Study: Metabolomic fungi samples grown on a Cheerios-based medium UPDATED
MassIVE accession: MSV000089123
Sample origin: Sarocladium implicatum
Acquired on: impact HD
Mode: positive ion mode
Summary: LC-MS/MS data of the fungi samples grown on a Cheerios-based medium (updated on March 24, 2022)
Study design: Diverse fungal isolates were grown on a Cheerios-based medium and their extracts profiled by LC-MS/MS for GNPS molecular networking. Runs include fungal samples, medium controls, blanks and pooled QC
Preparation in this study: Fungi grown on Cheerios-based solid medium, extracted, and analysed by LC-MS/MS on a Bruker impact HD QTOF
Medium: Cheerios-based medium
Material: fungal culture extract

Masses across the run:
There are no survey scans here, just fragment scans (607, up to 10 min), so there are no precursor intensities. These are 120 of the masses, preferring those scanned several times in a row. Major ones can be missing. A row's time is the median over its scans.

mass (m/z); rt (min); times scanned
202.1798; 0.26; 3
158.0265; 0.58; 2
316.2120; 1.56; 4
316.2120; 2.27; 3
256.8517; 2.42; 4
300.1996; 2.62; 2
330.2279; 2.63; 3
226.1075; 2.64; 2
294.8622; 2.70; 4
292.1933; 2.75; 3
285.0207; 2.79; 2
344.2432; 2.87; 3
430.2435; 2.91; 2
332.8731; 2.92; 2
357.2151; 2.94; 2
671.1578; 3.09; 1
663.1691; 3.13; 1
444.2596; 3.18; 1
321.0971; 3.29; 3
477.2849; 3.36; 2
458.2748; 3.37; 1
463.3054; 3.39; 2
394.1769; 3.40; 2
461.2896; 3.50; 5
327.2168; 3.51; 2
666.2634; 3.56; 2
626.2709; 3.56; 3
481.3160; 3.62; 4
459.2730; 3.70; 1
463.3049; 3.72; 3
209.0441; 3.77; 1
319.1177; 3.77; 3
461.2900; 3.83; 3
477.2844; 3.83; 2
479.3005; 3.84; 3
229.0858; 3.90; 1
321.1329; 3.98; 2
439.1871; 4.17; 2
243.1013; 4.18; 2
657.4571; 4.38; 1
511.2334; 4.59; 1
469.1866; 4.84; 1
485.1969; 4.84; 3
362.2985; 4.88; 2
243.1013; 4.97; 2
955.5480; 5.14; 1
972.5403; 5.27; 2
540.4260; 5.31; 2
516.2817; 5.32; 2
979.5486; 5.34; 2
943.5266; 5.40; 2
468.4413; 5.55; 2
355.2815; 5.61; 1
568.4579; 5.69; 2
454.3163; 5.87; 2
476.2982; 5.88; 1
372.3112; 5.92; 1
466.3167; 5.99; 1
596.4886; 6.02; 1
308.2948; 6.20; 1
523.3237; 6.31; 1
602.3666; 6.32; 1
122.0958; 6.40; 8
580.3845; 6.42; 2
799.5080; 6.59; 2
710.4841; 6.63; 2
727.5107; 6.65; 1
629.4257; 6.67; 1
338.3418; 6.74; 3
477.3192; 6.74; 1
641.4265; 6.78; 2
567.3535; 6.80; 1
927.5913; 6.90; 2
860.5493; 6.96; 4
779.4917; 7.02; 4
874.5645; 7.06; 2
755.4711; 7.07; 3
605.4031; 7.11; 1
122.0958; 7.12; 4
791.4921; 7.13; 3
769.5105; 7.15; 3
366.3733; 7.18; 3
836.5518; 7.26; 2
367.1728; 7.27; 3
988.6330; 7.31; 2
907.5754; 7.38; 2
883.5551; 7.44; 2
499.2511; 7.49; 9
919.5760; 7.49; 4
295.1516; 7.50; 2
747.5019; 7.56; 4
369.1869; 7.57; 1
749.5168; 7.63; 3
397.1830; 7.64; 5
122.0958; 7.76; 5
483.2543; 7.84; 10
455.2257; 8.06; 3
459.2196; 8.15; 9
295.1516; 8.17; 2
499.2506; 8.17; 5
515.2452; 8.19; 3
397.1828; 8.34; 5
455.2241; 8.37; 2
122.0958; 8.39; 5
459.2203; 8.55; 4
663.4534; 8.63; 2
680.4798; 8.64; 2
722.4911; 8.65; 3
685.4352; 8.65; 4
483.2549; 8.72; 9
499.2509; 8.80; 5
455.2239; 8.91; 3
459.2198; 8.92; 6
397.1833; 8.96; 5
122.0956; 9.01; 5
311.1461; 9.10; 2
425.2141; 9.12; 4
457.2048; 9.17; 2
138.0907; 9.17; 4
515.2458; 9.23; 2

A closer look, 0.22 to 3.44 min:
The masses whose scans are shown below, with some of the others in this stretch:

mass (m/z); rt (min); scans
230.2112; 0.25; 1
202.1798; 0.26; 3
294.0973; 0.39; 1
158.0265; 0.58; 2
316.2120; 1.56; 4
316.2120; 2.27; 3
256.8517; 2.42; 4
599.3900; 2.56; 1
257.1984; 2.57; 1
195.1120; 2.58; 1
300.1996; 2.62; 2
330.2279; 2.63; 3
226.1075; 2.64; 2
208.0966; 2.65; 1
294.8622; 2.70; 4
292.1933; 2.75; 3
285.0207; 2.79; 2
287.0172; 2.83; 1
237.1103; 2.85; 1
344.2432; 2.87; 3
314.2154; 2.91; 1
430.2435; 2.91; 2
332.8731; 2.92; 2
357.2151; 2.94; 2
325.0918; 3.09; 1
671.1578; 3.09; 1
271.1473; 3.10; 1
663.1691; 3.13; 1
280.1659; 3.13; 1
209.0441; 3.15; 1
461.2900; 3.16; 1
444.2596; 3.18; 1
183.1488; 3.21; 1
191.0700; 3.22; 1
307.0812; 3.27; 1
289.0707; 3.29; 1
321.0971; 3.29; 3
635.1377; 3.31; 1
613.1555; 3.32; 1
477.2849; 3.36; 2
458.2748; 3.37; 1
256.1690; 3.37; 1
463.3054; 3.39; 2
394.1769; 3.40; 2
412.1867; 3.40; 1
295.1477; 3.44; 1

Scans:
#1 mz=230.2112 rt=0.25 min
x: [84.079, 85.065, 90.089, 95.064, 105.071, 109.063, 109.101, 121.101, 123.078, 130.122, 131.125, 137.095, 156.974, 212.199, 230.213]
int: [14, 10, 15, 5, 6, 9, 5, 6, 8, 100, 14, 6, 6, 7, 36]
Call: Likely formula C13H27NO2 ([M+H]+, ion C13H28NO2+). Confidence 0.78.
Chance of each structure for C13H27NO2 [M+H]+: CC1CC(C)(C)OC(C(C)(C)CN(C)C)O1: 16%; something else: 84%
Assigned peaks: m/z 85.065 C5H9O+; m/z 109.063 C7H9O+; m/z 109.101 C8H13+; m/z 121.101 C9H13+; m/z 130.122 C7H16NO+; m/z 212.199 C13H26NO+ (loss of H2O); m/z 230.213 precursor

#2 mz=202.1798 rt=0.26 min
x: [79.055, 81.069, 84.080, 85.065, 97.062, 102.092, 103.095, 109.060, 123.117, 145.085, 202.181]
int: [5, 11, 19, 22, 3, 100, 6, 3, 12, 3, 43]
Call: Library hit: 4-Hydroxy-1-(2-hydroxyethyl)-2,2,6,6-tetramethylpiperidine; C11H23NO2; [M+H]+; CC1(C)CC(O)CC(C)(C)N1CCO.
Assigned peaks: m/z 81.069 C6H9+; m/z 84.080 C5H10N+ tetrahydropyridinium (piperidine type); m/z 85.065 C5H9O+; m/z 102.092 C5H12NO+; m/z 123.117 C9H15+; m/z 202.181 precursor

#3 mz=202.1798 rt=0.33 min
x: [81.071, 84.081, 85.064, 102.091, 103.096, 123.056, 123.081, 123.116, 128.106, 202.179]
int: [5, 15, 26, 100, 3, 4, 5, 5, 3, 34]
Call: Putatively 4-Hydroxy-1-(2-hydroxyethyl)-2,2,6,6-tetramethylpiperidine (C11H23NO2, [M+H]+): CC1(C)CC(O)CC(C)(C)N1CCO.
Assigned peaks: m/z 81.071 C6H9+; m/z 84.081 C5H10N+ tetrahydropyridinium (piperidine type); m/z 85.064 C5H9O+; m/z 102.091 C5H12NO+; m/z 123.116 C9H15+; m/z 128.106 C7H14NO+ (loss of C4H10O); m/z 202.179 precursor

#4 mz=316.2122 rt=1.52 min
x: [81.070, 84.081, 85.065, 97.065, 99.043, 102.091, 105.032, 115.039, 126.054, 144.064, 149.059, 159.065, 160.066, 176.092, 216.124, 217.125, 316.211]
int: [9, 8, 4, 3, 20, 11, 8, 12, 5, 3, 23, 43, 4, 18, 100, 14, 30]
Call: Likely formula C16H29NO5 ([M+H]+, ion C16H30NO5+). Confidence 0.96.
Chance of each structure for C16H29NO5 [M+H]+: COC(=O)CCC(=O)OCCN1C(C)(C)CC(O)CC1(C)C: 62%; C=C(CC(=O)OC)OOCCN1C(C)(C)CC(O)CC1(C)C: 6%; COC(=O)CCC(=O)OCCN1C(C)(C)CCC(O)C1(C)C: 3%; something else: 29%
Assigned peaks: m/z 81.070 C6H9+; m/z 84.081 C5H10N+; m/z 99.043 C5H7O2+; m/z 102.091 C5H12NO+; m/z 115.039 C5H7O3+; m/z 126.054 C6H8NO2+; m/z 149.059 C9H9O2+; m/z 159.065 C7H11O4+; m/z 176.092 C7H14NO4+; m/z 216.124 C10H18NO4+; m/z 316.211 precursor

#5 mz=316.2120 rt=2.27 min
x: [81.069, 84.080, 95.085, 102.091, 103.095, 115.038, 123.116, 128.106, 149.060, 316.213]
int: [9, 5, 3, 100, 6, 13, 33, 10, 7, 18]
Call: Likely formula C16H29NO5 ([M+H]+, ion C16H30NO5+). Confidence 0.91. Class: Fatty Acyls.
Chance of each structure for C16H29NO5 [M+H]+: COC(=O)CCC(=O)OCCN1C(C)(C)CC(O)CC1(C)C: 11%; CC1(C)CC(OC(=O)CCCC(=O)O)CC(C)(C)N1CCO (in silico): 3%; COC(=O)CCC(=O)OC1CC(C)(C)N(CCO)C(C)(C)C1 (in silico): 3%; something else: 83%
Assigned peaks: m/z 81.069 C6H9+; m/z 84.080 C5H10N+; m/z 102.091 C5H12NO+; m/z 115.038 C5H7O3+; m/z 123.116 C9H15+; m/z 128.106 C7H14NO+; m/z 149.060 C9H9O2+; m/z 316.213 precursor

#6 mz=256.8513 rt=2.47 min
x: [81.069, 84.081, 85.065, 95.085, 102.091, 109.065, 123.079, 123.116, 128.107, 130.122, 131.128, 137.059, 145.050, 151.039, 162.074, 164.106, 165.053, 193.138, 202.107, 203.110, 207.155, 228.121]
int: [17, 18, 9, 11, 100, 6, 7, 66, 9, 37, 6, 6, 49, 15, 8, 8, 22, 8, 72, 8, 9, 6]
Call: Formula: undetermined. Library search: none.

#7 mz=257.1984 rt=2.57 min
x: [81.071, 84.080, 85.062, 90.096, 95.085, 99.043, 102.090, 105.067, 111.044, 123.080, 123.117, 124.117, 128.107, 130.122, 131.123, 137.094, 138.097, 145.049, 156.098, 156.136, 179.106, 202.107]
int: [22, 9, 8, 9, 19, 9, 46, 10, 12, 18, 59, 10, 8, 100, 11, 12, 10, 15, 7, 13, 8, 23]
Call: Fragments with one fitting formula: 123.117 C9H15+, 95.085 C7H11+, 84.080 C5H10N+, 81.071 C6H9+. Formula: undetermined. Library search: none.

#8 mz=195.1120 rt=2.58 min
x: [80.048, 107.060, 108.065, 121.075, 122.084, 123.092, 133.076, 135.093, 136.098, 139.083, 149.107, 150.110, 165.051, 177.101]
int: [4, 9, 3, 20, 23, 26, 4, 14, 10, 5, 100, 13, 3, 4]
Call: Likely formula C10H14N2O2 ([M+H]+, ion C10H15N2O2+). Confidence 0.96. Class: Diazines.
Chance of each structure for C10H14N2O2 [M+H]+: 4-(5,6-dimethylpyrazin-2-yl)butanoic acid, Cc1ncc(CCCC(=O)O)nc1C: 10%; Cc1cnc(C)c(CCCC(=O)O)n1 (in silico): 7%; Cc1cnc(CCCC(=O)O)c(C)n1 (in silico): 4%; something else: 79%
Assigned peaks: m/z 107.060 C6H7N2+ (loss of C4H8O2); m/z 121.075 C7H9N2+ (loss of C3H6O2); m/z 122.084 C7H10N2+•; m/z 133.076 C8H9N2+ (loss of C2H6O2); m/z 136.098 C8H12N2+•; m/z 149.107 C9H13N2+ (loss of CH2O2); m/z 177.101 C10H13N2O+ (loss of H2O)

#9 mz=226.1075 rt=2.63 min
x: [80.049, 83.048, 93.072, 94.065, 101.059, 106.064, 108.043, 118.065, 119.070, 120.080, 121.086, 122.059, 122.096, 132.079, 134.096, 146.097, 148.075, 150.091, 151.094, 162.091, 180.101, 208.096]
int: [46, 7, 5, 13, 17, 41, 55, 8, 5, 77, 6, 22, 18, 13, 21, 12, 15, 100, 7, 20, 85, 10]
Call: Likely formula C11H15NO4 ([M+H]+, ion C11H16NO4+). Confidence 0.99.
Assigned peaks: m/z 80.049 C5H6N+; m/z 83.048 C5H7O+; m/z 94.065 C6H8N+; m/z 101.059 C5H9O2+; m/z 106.064 C7H8N+; m/z 108.043 C6H6NO+; m/z 118.065 C8H8N+; m/z 119.070 C5H11O3+; m/z 120.080 C8H10N+; m/z 122.059 C7H8NO+; m/z 122.096 C8H12N+; m/z 132.079 C9H10N+ (loss of C2H6O4); m/z 134.096 C9H12N+ (loss of C2H4O4); m/z 146.097 C10H12N+ (loss of CH4O4); m/z 148.075 C9H10NO+ (loss of C2H6O3); m/z 150.091 C9H12NO+ (loss of C2H4O3); m/z 162.091 C10H12NO+ (loss of CH2O2 + H2O); m/z 180.101 C10H14NO2+ (loss of CH2O2); m/z 208.096 C11H14NO3+ (loss of H2O)

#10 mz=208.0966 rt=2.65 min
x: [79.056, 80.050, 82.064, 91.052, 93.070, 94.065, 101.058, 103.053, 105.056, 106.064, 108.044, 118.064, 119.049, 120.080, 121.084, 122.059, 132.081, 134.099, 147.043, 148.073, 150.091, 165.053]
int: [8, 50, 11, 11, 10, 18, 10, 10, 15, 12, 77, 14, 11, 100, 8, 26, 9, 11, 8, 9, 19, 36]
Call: Appears at about the same time as scan 9, and the two masses fit one molecule, C11H15NO4, as [M+H]+ there and [M+H-H2O]+ here. That would make the ion C11H14NO3+.
Assigned peaks: m/z 80.050 C5H6N+; m/z 82.064 C5H8N+; m/z 93.070 C7H9+; m/z 94.065 C6H8N+; m/z 103.053 C8H7+; m/z 105.056 C7H7N+•; m/z 106.064 C7H8N+; m/z 108.044 C6H6NO+; m/z 118.064 C8H8N+ (loss of C3H6O3); m/z 119.049 C8H7O+ (loss of C3H7NO2); m/z 120.080 C8H10N+ (loss of C3H4O3); m/z 122.059 C7H8NO+ (loss of C4H6O2); m/z 132.081 C9H10N+ (loss of C2H4O3); m/z 147.043 C9H7O2+ (loss of C2H7NO); m/z 150.091 C9H12NO+ (loss of C2H2O2); m/z 165.053 C9H9O3+ (loss of C2H5N)

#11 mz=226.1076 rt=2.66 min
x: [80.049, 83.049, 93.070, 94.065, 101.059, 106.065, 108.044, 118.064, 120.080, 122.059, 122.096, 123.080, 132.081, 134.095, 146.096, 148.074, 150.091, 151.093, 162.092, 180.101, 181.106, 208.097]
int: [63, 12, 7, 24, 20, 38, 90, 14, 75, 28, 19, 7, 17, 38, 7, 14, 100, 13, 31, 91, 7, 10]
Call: Likely formula C11H15NO4 ([M+H]+, ion C11H16NO4+). Confidence 0.99.
Assigned peaks: m/z 80.049 C5H6N+; m/z 83.049 C5H7O+; m/z 93.070 C7H9+; m/z 94.065 C6H8N+; m/z 101.059 C5H9O2+; m/z 106.065 C7H8N+; m/z 108.044 C6H6NO+; m/z 118.064 C8H8N+; m/z 120.080 C8H10N+; m/z 122.059 C7H8NO+; m/z 122.096 C8H12N+; m/z 132.081 C9H10N+ (loss of C2H6O4); m/z 134.095 C9H12N+ (loss of C2H4O4); m/z 146.096 C10H12N+ (loss of CH4O4); m/z 148.074 C9H10NO+ (loss of C2H6O3); m/z 150.091 C9H12NO+ (loss of C2H4O3); m/z 162.092 C10H12NO+ (loss of CH2O2 + H2O); m/z 180.101 C10H14NO2+ (loss of CH2O2); m/z 208.097 C11H14NO3+ (loss of H2O)

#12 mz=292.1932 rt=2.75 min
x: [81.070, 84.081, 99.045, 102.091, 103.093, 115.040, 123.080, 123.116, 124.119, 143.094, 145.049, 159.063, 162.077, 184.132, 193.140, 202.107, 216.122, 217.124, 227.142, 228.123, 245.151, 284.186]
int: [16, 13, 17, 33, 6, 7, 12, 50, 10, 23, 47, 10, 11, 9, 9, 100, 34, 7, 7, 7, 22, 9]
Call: Fragments with one fitting formula: 99.045 C5H7O2+, 84.081 C5H10N+, 81.070 C6H9+. Formula: undetermined. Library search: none.

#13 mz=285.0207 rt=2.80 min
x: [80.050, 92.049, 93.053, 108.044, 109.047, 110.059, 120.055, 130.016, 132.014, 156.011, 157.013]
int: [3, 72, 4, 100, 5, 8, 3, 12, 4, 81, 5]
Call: Putatively Sulfachloropyridazine (C10H9ClN4O2S, [M+H]+): Nc1ccc(S(=O)(=O)Nc2ccc(Cl)nn2)cc1. (Benzenoids > Benzene and substituted derivatives).
Assigned peaks: m/z 80.050 C5H6N+; m/z 92.049 C6H6N+ from *c1ccc(N)cc1; m/z 108.044 C6H6NO+; m/z 110.059 C6H8NO+; m/z 120.055 C6H6N3+; m/z 130.016 C4H5ClN3+ from *Nc1ccc(Cl)nn1; m/z 156.011 C6H6NO2S+ from *S(=O)(=O)c1ccc(N)cc1

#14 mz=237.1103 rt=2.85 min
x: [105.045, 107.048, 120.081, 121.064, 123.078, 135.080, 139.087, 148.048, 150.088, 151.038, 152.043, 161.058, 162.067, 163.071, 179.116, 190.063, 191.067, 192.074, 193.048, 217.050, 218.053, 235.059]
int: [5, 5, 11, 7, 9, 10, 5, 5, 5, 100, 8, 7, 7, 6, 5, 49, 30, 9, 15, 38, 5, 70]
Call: Mass differences fit C2H6O to 191.067. Fragments with one fitting formula: 120.081 C8H10N+. Formula: undetermined. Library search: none.

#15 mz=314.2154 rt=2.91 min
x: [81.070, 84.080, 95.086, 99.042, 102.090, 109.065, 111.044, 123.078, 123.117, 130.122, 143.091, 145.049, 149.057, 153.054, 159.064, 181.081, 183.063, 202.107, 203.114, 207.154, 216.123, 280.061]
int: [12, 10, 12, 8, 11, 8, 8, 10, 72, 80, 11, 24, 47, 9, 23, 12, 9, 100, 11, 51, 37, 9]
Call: Fragments with one fitting formula: 143.091 C5H11N4O+, 123.117 C9H15+, 109.065 C7H9O+, 95.086 C7H11+, 84.080 C5H10N+, 81.070 C6H9+. Formula: undetermined. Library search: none.

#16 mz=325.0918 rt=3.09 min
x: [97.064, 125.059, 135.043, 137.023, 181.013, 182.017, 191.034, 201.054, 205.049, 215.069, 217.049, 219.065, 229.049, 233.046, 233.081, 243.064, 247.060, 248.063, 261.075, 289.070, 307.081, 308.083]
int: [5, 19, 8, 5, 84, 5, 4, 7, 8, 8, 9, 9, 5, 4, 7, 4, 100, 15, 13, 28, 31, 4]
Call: Likely formula C15H16O8 ([M+H]+, ion C15H17O8+). Confidence 0.96.
Chance of each structure for C15H16O8 [M+H]+: CC1(C(O)CCC(=O)O)CC(=O)c2c(O)cc(C(=O)O)cc2O1 (in silico): 11%; something else: 89%
Assigned peaks: m/z 97.064 C6H9O+; m/z 125.059 C7H9O2+; m/z 135.043 C8H7O2+; m/z 137.023 C7H5O3+; m/z 181.013 C8H5O5+; m/z 191.034 C10H7O4+; m/z 201.054 C12H9O3+; m/z 205.049 C11H9O4+; m/z 215.069 C13H11O3+; m/z 217.049 C12H9O4+; m/z 219.065 C12H11O4+; m/z 229.049 C13H9O4+; m/z 233.081 C13H13O4+ (loss of C2H4O4); m/z 243.064 C14H11O4+; m/z 247.060 C13H11O5+ (loss of C2H6O3); m/z 261.075 C14H13O5+ (loss of CH2O2 + H2O); m/z 289.070 C15H13O6+ (loss of 2 H2O); m/z 307.081 C15H15O7+ (loss of H2O)

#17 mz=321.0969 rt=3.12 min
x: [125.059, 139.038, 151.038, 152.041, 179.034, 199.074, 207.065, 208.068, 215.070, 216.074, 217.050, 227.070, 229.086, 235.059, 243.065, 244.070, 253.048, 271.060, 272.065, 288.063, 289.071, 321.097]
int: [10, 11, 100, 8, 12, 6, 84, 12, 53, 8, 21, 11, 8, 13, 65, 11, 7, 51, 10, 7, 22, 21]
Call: Likely formula C16H16O7 ([M+H]+, ion C16H17O7+). Confidence 1.00.
Assigned peaks: m/z 125.059 C7H9O2+; m/z 139.038 C7H7O3+; m/z 151.038 C8H7O3+; m/z 179.034 C9H7O4+; m/z 199.074 C13H11O2+; m/z 207.065 C11H11O4+; m/z 215.070 C13H11O3+; m/z 217.050 C12H9O4+; m/z 227.070 C14H11O3+ (loss of C2H6O4); m/z 229.086 C14H13O3+ (loss of C2H4O4); m/z 235.059 C12H11O5+ (loss of C4H6O2); m/z 243.065 C14H11O4+ (loss of C2H6O3); m/z 253.048 C15H9O4+; m/z 271.060 C15H11O5+; m/z 289.071 C15H13O6+ (loss of CH4O); m/z 321.097 precursor

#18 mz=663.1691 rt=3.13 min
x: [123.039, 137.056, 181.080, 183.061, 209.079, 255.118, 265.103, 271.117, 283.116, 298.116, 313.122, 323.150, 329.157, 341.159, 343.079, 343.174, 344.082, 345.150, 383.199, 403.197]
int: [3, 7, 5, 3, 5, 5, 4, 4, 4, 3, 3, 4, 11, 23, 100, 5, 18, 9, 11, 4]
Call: Best ion formula, uncertain: C32H32NaO14+. Confidence 0.82.
Assigned peaks: m/z 255.118 C11H20NaO5+; m/z 323.150 C17H23O6+; m/z 341.159 C17H25O7+

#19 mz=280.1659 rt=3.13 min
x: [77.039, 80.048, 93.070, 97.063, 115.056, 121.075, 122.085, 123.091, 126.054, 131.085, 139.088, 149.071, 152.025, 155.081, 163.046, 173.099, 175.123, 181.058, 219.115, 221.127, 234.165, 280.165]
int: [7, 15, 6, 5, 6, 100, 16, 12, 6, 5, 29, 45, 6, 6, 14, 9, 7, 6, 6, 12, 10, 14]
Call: Likely formula C14H21N3O3 ([M+H]+, ion C14H22N3O3+). Confidence 0.94. Class: Carboxylic acids and derivatives.
Chance of each structure for C14H21N3O3 [M+H]+: Cc1nc(C)c(C(=O)NC(CC(C)C)C(=O)O)nc1C: 6%; CCC(C)C(NC(=O)c1nc(C)c(C)nc1C)C(=O)O: 4%; something else: 90%
Assigned peaks: m/z 77.039 C6H5+; m/z 80.048 C5H6N+; m/z 93.070 C7H9+; m/z 121.075 C7H9N2+; m/z 126.054 C6H8NO2+; m/z 131.085 C10H11+; m/z 149.071 C8H9N2O+; m/z 155.081 C7H11N2O2+; m/z 175.123 C11H15N2+; m/z 221.127 C12H17N2O2+ (loss of C2H5NO); m/z 280.165 precursor

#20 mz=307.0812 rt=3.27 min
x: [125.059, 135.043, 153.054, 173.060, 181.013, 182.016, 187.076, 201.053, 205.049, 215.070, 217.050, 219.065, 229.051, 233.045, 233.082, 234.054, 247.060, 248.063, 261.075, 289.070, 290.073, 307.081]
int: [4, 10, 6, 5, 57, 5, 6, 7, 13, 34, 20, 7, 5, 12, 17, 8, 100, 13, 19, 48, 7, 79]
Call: Tentatively Spororrminone B, CC1(C2CCC(=O)O2)CC(=O)c2c(O)cc(C(=O)O)cc2O1 or a related isomer (C15H14O7, [M+H]+). Confidence 0.50.
Chance of each structure for C15H14O7 [M+H]+: Spororrminone B, CC1(C2CCC(=O)O2)CC(=O)c2c(O)cc(C(=O)O)cc2O1: 35%; something else: 65%
Assigned peaks: m/z 125.059 C7H9O2+; m/z 135.043 C8H7O2+; m/z 153.054 C8H9O3+; m/z 173.060 C11H9O2+; m/z 181.013 C8H5O5+; m/z 201.053 C12H9O3+; m/z 205.049 C11H9O4+; m/z 215.070 C13H11O3+ (loss of C2H4O4); m/z 217.050 C12H9O4+ (loss of C3H6O3); m/z 219.065 C12H11O4+ (loss of C3H4O3); m/z 233.045 C12H9O5+ (loss of C3H6O2); m/z 247.060 C13H11O5+ (loss of C2H4O2); m/z 261.075 C14H13O5+ (loss of CH2O2); m/z 289.070 C15H13O6+ (loss of H2O); m/z 307.081 precursor

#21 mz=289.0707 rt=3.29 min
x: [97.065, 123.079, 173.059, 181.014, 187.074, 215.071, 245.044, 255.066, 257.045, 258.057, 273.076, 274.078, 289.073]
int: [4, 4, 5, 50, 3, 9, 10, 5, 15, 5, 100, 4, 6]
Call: Comes out with scan 20, and the two masses fit one molecule, C15H14O7, as [M+H]+ there and [M+H-H2O]+ here. That would make the ion C15H13O6+.

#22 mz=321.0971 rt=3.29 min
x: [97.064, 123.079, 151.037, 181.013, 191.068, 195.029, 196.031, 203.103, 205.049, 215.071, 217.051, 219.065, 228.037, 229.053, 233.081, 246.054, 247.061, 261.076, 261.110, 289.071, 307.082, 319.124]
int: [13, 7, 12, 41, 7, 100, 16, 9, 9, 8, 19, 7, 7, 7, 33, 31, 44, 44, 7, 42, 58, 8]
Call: The ion is C16H17O7+. Confidence 0.91.
Assigned peaks: m/z 97.064 C6H9O+; m/z 151.037 C8H7O3+; m/z 181.013 C8H5O5+; m/z 195.029 C9H7O5+; m/z 205.049 C11H9O4+; m/z 215.071 C13H11O3+; m/z 219.065 C12H11O4+; m/z 233.081 C13H13O4+ (loss of C3H4O3); m/z 261.076 C14H13O5+ (loss of C2H4O2); m/z 289.071 C15H13O6+ (loss of CH4O); m/z 307.082 C15H15O7+ (loss of CH2)

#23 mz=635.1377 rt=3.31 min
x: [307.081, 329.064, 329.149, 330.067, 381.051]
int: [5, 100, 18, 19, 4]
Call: Comes out with scan 20, and the two masses fit one molecule, C15H14O7, as [M+H]+ there and [2M+Na]+ here. The ion is then C30H28NaO14+.
Assigned peaks: m/z 307.081 C15H15O7+; m/z 329.149 C21H22NaO2+

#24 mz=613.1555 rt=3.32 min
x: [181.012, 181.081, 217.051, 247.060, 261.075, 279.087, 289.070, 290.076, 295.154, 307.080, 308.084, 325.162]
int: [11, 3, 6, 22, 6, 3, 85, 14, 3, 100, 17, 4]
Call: Comes out with scan 20, and together they fit one molecule, C15H14O7, as [M+H]+ there and [2M+H]+ here. The ion is then C30H29O14+.
Assigned peaks: m/z 181.012 C8H5O5+; m/z 247.060 C13H11O5+; m/z 261.075 C14H13O5+; m/z 289.070 C15H13O6+; m/z 307.080 C15H15O7+

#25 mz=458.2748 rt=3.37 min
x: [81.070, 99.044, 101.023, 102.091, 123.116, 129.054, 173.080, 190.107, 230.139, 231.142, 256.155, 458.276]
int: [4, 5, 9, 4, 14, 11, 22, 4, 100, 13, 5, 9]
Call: Likely formula C23H39NO8 ([M+H]+, ion C23H40NO8+). Confidence 0.93. Class: Carboxylic acids and derivatives.
Chance of each structure for C23H39NO8 [M+H]+: CCOC(=O)CCC(=O)OCCN1C(C)(C)CC(OC(=O)CCC(=O)OCC)CC1(C)C (in silico): 22%; something else: 78%
Assigned peaks: m/z 99.044 C5H7O2+; m/z 101.023 C4H5O3+; m/z 123.116 C9H15+; m/z 129.054 C6H9O3+; m/z 173.080 C8H13O4+; m/z 230.139 C11H20NO4+; m/z 256.155 C13H22NO4+; m/z 458.276 precursor

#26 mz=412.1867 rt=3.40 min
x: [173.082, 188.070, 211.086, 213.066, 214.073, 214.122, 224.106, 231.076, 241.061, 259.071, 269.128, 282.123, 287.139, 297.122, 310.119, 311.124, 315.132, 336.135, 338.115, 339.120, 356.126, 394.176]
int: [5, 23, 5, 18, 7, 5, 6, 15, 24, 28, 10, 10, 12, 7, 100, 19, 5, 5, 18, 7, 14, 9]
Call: Likely formula C22H25N3O5 ([M+H]+, ion C22H26N3O5+). Confidence 0.99.
Chance of each structure: 12,13-dihydroxyfumitremorgin C, COc1ccc2c3c([nH]c2c1)C(C=C(C)C)N1C(=O)C2CCCN2C(=O)C1(O)C3O as [M+H]+: 23%; 12beta-hydroxyverruculogen TR-2, COc1ccc2c3c([nH]c2c1)C(CC(C)(C)O)N1C(=O)C2CCCN2C(=O)C1(O)C3O as [M+H-H2O]+: 4%; COc1ccc2c3c([nH]c2c1)C(CC(C)(C)O)N1C(=O)C2CCCN2C(=O)C1=C3O as [M+H]+ (in silico): 3%; something else: 70%
Assigned peaks: m/z 188.070 C11H10NO2+; m/z 211.086 C13H11N2O+; m/z 213.066 C12H9N2O2+; m/z 214.122 C14H16NO+; m/z 224.106 C15H14NO+; m/z 231.076 C12H11N2O3+; m/z 241.061 C13H9N2O3+; m/z 259.071 C13H11N2O4+; m/z 269.128 C16H17N2O2+; m/z 282.123 C16H16N3O2+; m/z 287.139 C16H19N2O3+; m/z 297.122 C17H17N2O3+; m/z 315.132 C17H19N2O4+ (loss of C5H7NO); m/z 338.115 C20H18O5+•; m/z 356.126 C18H18N3O5+ (loss of C4H8); m/z 394.176 C22H24N3O4+ (loss of H2O)

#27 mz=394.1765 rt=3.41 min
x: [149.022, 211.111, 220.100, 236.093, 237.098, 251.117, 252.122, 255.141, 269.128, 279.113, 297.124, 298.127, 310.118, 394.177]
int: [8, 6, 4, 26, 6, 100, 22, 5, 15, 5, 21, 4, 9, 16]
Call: Comes out with scan 26, and together they fit one molecule, C22H25N3O5, as [M+H]+ there and [M+H-H2O]+ here. Without that clue: [M+H]+ of C22H23N3O4; best candidate, uncertain: Fumindoline B, COc1ccc2c(c1)[nH]c1c(C=C(C)C)nc(C(=O)N3CCCC3C(=O)O)cc12. Confidence 0.62. Class: Harmala alkaloids.
Chance of each structure for C22H23N3O4 [M+H]+: Fumindoline B, COc1ccc2c(c1)[nH]c1c(C=C(C)C)nc(C(=O)N3CCCC3C(=O)O)cc12: 62%; something else: 38%
Assigned peaks: m/z 149.022 C8H5O3+; m/z 211.111 C15H15O+; m/z 236.093 C15H12N2O+•; m/z 251.117 C16H15N2O+; m/z 269.128 C16H17N2O2+; m/z 279.113 C17H15N2O2+; m/z 297.124 C17H17N2O3+ (loss of C5H7NO); m/z 310.118 C17H16N3O3+ (loss of C5H8O); m/z 394.177 precursor

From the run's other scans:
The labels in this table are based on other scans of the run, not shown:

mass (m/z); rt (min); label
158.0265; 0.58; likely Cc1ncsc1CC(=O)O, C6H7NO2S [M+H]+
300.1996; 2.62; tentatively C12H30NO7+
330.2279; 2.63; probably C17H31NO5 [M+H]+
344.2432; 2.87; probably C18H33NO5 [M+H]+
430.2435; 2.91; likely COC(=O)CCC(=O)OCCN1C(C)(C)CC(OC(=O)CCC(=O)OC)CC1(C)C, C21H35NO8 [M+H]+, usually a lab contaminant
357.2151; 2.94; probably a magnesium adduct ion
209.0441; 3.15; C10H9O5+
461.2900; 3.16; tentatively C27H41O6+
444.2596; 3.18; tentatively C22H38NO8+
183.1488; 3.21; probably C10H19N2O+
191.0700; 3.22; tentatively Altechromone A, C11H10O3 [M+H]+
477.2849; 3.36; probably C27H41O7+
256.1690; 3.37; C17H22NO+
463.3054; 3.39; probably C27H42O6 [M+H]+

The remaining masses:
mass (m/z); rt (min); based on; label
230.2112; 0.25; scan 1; probably C13H27NO2 [M+H]+
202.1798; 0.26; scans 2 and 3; putatively 4-Hydroxy-1-(2-hydroxyethyl)-2,2,6,6-tetramethylpiperidine, C11H23NO2 [M+H]+, usually a lab contaminant
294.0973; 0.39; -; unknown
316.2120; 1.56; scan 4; probably C16H29NO5 [M+H]+
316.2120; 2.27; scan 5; probably C16H29NO5 [M+H]+
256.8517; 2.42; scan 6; unknown
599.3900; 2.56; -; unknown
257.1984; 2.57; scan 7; unknown
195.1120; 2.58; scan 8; probably C10H14N2O2 [M+H]+
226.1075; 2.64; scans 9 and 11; probably C11H15NO4 [M+H]+
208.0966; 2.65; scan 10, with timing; probably [M+H-H2O]+ of the molecule that gives 226.1075 (C11H15NO4)
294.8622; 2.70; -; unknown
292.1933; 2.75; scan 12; unknown
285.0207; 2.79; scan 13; putatively Sulfachloropyridazine, C10H9ClN4O2S [M+H]+, often an added standard
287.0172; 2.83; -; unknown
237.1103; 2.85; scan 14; unknown
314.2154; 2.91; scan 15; unknown
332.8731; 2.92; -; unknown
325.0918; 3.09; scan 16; probably C15H16O8 [M+H]+
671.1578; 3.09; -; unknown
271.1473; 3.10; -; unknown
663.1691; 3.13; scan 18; tentatively C32H32NaO14+
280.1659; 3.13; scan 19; probably C14H21N3O3 [M+H]+
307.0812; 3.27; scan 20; tentatively Spororrminone B or an isomer, C15H14O7 [M+H]+
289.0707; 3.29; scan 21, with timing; probably [M+H-H2O]+ of the molecule that gives 307.0812 (tentatively Spororrminone B or an isomer)
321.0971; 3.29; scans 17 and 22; probably C16H16O7 [M+H]+
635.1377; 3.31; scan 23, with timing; probably [2M+Na]+ of the molecule that gives 307.0812 (tentatively Spororrminone B or an isomer)
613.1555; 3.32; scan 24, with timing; probably [2M+H]+ of the molecule that gives 307.0812 (tentatively Spororrminone B or an isomer)
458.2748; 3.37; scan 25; probably C23H39NO8 [M+H]+
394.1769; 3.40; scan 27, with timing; tentatively Fumindoline B, C22H23N3O4 [M+H]+, though it may just be [M+H-H2O]+ of the molecule that gives 412.1867 (C22H25N3O5)
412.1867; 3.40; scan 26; probably C22H25N3O5 [M+H]+
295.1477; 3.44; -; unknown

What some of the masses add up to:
- At 2.64 min, 2 masses probably come from one molecule, C11H15NO4: 226.1075 [M+H]+ and 208.0966 [M+H-H2O]+.
- At 3.27 min, 4 masses probably come from one molecule, tentatively Spororrminone B or an isomer (C15H14O7): 307.0812 [M+H]+, 289.0707 [M+H-H2O]+, 613.1555 [2M+H]+ and 635.1377 [2M+Na]+.